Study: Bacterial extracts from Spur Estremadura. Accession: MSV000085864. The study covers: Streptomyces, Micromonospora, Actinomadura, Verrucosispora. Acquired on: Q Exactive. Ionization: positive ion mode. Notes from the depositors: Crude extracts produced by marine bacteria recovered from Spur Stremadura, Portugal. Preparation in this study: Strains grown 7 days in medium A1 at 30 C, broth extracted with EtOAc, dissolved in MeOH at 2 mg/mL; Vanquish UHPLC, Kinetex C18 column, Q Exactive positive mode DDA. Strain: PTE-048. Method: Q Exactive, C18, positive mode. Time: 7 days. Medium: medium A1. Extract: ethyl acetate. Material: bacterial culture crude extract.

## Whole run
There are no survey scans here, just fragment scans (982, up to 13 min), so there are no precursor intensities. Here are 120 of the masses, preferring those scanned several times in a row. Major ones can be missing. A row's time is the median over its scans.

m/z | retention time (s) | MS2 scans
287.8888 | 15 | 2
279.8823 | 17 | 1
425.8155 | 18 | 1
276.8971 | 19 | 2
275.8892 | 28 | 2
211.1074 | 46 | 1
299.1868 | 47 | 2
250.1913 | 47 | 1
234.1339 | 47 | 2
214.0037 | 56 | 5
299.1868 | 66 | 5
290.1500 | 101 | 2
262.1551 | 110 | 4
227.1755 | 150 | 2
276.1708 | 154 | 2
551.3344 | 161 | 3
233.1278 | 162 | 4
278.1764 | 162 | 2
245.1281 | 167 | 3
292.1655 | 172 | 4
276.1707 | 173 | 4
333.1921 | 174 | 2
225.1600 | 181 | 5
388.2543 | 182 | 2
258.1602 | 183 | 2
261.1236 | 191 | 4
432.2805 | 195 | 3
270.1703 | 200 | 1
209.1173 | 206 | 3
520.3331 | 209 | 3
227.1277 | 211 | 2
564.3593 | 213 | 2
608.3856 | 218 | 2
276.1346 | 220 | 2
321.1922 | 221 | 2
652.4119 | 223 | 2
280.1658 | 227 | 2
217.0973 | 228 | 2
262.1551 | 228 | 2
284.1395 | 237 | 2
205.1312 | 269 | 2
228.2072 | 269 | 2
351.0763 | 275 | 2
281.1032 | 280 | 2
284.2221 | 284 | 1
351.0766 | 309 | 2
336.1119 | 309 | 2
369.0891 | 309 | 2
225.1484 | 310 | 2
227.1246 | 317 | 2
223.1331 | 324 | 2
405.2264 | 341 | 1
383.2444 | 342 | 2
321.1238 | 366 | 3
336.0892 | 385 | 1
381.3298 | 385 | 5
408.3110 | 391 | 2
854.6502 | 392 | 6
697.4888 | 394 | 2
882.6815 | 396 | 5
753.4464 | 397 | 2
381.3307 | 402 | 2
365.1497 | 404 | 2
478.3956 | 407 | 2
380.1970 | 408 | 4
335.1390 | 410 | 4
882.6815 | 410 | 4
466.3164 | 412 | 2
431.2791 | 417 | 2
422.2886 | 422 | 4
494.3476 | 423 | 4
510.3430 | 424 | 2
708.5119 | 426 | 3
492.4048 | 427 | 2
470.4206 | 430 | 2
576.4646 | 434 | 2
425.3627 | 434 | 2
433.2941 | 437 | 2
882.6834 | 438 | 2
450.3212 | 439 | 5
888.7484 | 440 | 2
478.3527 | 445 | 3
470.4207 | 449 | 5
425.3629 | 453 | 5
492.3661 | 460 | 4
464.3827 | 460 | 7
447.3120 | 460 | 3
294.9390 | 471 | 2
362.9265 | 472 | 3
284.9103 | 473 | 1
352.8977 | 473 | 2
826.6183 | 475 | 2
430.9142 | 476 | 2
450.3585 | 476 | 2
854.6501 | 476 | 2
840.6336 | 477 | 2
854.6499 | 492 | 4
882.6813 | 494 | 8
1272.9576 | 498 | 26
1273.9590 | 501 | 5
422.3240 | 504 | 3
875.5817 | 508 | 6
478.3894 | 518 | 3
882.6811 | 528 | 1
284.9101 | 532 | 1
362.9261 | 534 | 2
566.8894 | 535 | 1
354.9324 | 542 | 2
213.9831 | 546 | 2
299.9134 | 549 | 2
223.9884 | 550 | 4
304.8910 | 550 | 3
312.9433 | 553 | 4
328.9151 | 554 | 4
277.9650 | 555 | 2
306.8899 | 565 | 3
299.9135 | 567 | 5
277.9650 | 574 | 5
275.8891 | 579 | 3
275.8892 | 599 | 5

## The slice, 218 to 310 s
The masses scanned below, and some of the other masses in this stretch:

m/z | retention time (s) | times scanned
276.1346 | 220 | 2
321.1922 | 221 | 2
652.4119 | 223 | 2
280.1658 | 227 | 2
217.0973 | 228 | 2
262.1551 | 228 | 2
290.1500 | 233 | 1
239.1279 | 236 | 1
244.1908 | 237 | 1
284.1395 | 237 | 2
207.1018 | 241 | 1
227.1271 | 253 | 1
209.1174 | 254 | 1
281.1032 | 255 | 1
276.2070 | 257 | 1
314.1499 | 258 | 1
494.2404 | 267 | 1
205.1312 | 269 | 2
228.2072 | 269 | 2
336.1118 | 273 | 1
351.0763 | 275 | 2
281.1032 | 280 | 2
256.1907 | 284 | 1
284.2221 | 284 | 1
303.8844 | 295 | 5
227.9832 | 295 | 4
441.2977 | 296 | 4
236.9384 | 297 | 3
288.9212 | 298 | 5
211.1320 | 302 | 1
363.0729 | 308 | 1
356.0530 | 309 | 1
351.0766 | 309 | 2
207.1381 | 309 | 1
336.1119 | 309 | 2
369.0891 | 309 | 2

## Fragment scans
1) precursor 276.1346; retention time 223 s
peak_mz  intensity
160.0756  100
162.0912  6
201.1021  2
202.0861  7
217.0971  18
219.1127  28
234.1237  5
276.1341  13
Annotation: Tentative composition C14H18N3O3+.
Assigned peaks: 160.0756 = C10H10NO+; 162.0912 = C10H12NO+; 202.0861 = C12H12NO2+ (C2H6N2O lost); 217.0971 = C12H13N2O2+ (C2H5NO lost); 219.1127 = C12H15N2O2+ (C2H3NO lost); 234.1237 = C12H16N3O2+ (C2H2O lost); 276.1341 = C14H18N3O3+ precursor

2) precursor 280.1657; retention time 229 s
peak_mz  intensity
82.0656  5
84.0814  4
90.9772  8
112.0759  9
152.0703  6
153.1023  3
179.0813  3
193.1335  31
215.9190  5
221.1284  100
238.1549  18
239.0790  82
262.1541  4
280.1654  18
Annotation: The ion is C14H22N3O3+.
Assigned peaks: 82.0656 = C5H8N+; 84.0814 = C5H10N+; 112.0759 = C6H10NO+; 152.0703 = C8H10NO2+; 193.1335 = C11H17N2O+ (C3H5NO2 lost); 221.1284 = C12H17N2O2+ (C2H5NO lost); 238.1549 = C12H20N3O2+ (C2H2O lost); 280.1654 = C14H22N3O3+ precursor

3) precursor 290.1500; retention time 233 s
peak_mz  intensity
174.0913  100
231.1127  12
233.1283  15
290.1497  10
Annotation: Tentative composition C15H20N3O3+.
Chance of each structure for C15H19N3O3 [M+H]+: Antibiotic TAN 1169B, CNC(=O)Oc1ccc2c(c1)C1(C)CCN(C(C)=O)C1N2, p=0.12; not listed, p=0.88
Assigned peaks: 174.0913 = C11H12NO+; 231.1127 = C13H15N2O2+ (C2H5NO lost); 233.1283 = C13H17N2O2+ (C2H3NO lost); 290.1497 = C15H20N3O3+ precursor

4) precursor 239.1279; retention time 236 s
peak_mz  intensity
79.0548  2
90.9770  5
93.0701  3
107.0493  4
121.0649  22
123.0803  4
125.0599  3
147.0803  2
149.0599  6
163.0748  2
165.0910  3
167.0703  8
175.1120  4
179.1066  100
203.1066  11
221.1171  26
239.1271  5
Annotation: C13H19O4+; most likely C13H18O4 as [M+H]+. No structure assigned.
Assigned peaks: 107.0493 = C7H7O+; 121.0649 = C8H9O+; 149.0599 = C9H9O2+ (C4H10O2 lost); 167.0703 = C9H11O3+ (C4H8O lost); 175.1120 = C12H15O+ (CH2O2 + H2O lost); 179.1066 = C11H15O2+ (C2H4O2 lost); 203.1066 = C13H15O2+ (2 H2O lost); 221.1171 = C13H17O3+ (H2O lost); 239.1271 = C13H19O4+ precursor

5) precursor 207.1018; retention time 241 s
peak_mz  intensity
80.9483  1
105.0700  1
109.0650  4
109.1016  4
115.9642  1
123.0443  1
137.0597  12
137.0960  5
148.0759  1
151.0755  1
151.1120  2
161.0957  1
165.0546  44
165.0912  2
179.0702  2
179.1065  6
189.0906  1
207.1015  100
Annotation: The ion is C12H15O3+.
Assigned peaks: 109.0650 = C7H9O+ (C5H6O2 lost); 109.1016 = C8H13+ (C4H2O3 lost); 137.0597 = C8H9O2+ (C4H6O lost); 137.0960 = C9H13O+ (C3H2O2 lost); 151.1120 = C10H15O+ (C2O2 lost); 165.0546 = C9H9O3+ (C3H6 lost); 165.0912 = C10H13O2+ (C2H2O lost); 179.0702 = C10H11O3+ (C2H4 lost); 179.1065 = C11H15O2+ (CO lost); 207.1015 = C12H15O3+ precursor

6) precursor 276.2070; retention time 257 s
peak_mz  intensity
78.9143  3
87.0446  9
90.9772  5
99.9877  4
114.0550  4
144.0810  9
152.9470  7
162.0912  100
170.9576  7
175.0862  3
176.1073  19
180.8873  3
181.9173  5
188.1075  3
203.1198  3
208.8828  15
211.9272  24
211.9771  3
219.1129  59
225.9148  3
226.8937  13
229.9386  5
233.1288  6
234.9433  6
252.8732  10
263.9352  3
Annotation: Small ions: 162.0912 C10H12NO+, 144.0810 C10H10N+. Formula: undetermined. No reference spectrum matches.

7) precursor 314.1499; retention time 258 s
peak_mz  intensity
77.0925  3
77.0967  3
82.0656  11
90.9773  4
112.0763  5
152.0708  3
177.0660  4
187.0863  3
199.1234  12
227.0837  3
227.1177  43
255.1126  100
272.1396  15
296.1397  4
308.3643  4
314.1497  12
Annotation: C17H20N3O3+; most likely C17H19N3O3 as [M+H]+. No structure assigned.
Assigned peaks: 82.0656 = C5H8N+; 112.0763 = C6H10NO+; 177.0660 = C9H9N2O2+; 199.1234 = C13H15N2+; 227.1177 = C14H15N2O+ (C3H5NO2 lost); 255.1126 = C15H15N2O2+ (C2H5NO lost); 272.1396 = C15H18N3O2+ (C2H2O lost); 296.1397 = C17H18N3O2+ (H2O lost); 314.1497 = C17H20N3O3+ precursor

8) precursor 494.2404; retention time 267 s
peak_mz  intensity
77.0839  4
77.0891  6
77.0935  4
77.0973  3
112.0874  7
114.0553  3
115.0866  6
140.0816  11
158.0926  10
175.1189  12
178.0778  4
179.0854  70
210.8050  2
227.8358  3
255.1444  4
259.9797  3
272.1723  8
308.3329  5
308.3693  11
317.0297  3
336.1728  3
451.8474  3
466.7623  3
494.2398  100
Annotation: C26H32N5O5+; most likely C26H31N5O5 as [M+H]+. No structure assigned.
Chance of each structure for C26H31N5O5 [M+H]+: NC(N)=NCCCC(NC(=O)OCC1c2ccccc2-c2ccccc21)C(=O)N1CCCC1C(=O)O, p=0.19; NC(N)=NCCCC(NC(=O)C1CCCN1C(=O)OCC1c2ccccc2-c2ccccc21)C(=O)O, p=0.19; not listed, p=0.62
Assigned peaks: 112.0874 = C5H10N3+; 114.0553 = C5H8NO2+; 115.0866 = C5H11N2O+; 140.0816 = C6H10N3O+; 158.0926 = C6H12N3O2+; 175.1189 = C6H15N4O2+; 179.0854 = C14H11+; 272.1723 = C11H22N5O3+; 494.2398 = C26H32N5O5+ precursor

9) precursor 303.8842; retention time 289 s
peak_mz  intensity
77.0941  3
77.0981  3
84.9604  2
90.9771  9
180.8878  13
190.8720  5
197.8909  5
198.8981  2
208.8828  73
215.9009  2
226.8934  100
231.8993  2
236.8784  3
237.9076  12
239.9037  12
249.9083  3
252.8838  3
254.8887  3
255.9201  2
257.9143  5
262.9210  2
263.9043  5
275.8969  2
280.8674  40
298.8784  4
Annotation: Likely inorganic or metal-containing ion.

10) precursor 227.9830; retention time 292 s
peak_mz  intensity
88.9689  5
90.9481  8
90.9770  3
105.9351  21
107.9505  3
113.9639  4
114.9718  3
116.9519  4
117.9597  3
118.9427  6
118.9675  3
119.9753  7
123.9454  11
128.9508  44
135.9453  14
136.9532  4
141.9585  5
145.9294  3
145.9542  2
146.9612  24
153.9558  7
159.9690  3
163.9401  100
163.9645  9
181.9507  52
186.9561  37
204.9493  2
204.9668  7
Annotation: Likely inorganic or metal-containing ion.

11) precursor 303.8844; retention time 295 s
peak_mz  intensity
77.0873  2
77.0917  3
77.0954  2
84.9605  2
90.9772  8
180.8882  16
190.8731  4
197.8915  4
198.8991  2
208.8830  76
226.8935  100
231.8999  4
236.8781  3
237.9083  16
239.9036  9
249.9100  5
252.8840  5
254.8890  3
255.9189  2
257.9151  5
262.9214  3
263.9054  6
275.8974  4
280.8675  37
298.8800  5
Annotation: Likely inorganic or metal-containing ion.

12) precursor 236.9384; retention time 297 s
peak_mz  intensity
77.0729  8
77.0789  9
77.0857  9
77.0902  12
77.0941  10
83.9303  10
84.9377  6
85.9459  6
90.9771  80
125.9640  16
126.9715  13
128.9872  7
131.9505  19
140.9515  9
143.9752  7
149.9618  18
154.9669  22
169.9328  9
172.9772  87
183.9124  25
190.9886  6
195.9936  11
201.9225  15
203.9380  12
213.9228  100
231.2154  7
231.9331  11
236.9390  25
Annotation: Likely inorganic or metal-containing ion.

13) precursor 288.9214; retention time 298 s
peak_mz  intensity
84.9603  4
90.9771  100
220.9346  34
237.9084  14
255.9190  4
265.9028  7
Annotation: Likely inorganic or metal-containing ion.

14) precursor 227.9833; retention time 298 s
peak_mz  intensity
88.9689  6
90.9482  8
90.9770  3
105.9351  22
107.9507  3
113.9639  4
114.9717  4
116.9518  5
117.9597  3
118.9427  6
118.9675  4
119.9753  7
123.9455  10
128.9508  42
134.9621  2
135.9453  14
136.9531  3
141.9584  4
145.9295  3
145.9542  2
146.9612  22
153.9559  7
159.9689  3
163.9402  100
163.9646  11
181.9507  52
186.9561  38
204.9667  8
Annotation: Likely inorganic or metal-containing ion.

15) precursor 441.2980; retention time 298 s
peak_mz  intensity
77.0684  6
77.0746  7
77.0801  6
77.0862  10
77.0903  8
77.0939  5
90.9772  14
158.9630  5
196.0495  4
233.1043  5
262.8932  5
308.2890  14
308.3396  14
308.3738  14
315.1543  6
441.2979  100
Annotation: Tentative composition C26H42NaO4+. This scan alone may not settle the call.

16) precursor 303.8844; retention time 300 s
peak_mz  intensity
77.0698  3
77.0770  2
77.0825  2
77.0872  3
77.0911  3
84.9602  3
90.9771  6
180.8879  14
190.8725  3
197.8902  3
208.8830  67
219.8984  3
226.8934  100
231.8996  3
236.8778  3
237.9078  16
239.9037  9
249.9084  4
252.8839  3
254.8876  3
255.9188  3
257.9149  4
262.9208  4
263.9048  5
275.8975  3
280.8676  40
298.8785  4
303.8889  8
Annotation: Likely inorganic or metal-containing ion.

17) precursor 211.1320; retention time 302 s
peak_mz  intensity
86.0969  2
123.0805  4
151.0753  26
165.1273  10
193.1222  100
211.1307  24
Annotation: Losses from the precursor: H2O to 193.1222, CH2O2 to 165.1273. Small ions: 165.1273 C11H17O+. Formula: undetermined. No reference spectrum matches.

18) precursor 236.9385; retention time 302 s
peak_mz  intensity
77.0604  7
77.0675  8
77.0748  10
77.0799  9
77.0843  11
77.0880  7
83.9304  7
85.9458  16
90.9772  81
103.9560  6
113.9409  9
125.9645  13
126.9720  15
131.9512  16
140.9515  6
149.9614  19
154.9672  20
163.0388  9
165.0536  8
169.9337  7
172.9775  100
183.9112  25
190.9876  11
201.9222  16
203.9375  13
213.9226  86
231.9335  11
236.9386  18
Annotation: Likely inorganic or metal-containing ion.

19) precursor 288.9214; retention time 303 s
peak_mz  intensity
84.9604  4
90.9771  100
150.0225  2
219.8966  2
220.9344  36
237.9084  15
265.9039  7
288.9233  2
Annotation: Likely inorganic or metal-containing ion.

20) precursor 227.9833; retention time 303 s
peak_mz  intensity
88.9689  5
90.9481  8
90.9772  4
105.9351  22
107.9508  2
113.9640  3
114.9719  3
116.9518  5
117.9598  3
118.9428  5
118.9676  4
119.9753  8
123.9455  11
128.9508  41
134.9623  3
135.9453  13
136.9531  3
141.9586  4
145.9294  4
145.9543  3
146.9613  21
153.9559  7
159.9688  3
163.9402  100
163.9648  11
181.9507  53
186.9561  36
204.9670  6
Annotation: Likely inorganic or metal-containing ion.

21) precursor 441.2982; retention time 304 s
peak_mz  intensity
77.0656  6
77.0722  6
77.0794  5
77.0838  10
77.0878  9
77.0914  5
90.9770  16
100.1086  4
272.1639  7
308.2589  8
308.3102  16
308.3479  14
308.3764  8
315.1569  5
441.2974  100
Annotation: Tentative composition C26H42NaO4+. This scan alone may not settle the call.

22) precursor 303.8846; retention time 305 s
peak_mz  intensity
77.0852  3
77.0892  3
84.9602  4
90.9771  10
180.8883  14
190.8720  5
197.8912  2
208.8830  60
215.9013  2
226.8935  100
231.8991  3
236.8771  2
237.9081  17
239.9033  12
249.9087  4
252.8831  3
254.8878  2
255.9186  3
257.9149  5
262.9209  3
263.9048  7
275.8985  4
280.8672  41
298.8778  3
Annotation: Likely inorganic or metal-containing ion.

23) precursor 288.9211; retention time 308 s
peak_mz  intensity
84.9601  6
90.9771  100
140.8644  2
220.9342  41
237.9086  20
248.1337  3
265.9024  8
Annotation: Likely inorganic or metal-containing ion.

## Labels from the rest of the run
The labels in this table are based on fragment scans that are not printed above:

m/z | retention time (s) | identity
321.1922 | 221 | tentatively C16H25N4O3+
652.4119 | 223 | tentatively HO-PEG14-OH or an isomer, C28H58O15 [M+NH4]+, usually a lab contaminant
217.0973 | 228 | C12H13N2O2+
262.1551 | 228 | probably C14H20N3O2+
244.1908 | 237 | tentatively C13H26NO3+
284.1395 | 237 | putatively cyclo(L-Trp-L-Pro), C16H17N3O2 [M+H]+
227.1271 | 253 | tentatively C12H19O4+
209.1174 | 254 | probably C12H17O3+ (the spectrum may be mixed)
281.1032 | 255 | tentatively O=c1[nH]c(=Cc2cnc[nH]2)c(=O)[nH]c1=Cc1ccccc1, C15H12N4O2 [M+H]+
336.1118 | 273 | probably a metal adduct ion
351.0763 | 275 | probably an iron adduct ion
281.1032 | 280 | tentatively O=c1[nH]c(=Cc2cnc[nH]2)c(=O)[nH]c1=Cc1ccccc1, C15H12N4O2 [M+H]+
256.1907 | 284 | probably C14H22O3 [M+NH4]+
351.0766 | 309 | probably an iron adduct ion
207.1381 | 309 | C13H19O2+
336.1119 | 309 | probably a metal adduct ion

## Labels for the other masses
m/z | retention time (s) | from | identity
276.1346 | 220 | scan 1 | tentatively C14H18N3O3+
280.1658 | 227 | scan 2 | C14H22N3O3+
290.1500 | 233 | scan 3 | tentatively C15H20N3O3+
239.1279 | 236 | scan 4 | probably C13H18O4 [M+H]+
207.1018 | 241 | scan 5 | C12H15O3+
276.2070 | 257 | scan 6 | unlabelled
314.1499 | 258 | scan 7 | probably C17H19N3O3 [M+H]+
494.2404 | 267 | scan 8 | probably C26H31N5O5 [M+H]+
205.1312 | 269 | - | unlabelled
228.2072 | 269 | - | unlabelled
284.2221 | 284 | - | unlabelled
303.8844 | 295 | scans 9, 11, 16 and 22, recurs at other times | probably an inorganic or metal-containing ion (perhaps background, or a peak's tail)
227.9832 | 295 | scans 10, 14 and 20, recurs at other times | probably an inorganic or metal-containing ion (perhaps background, or a peak's tail)
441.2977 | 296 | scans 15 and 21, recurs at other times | tentatively C26H42NaO4+ (perhaps background, or a peak's tail)
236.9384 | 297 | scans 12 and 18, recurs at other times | probably an inorganic or metal-containing ion (perhaps background, or a peak's tail)
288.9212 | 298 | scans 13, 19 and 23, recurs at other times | probably an inorganic or metal-containing ion (perhaps background, or a peak's tail)
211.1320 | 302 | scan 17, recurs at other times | unlabelled (perhaps background, or a peak's tail)
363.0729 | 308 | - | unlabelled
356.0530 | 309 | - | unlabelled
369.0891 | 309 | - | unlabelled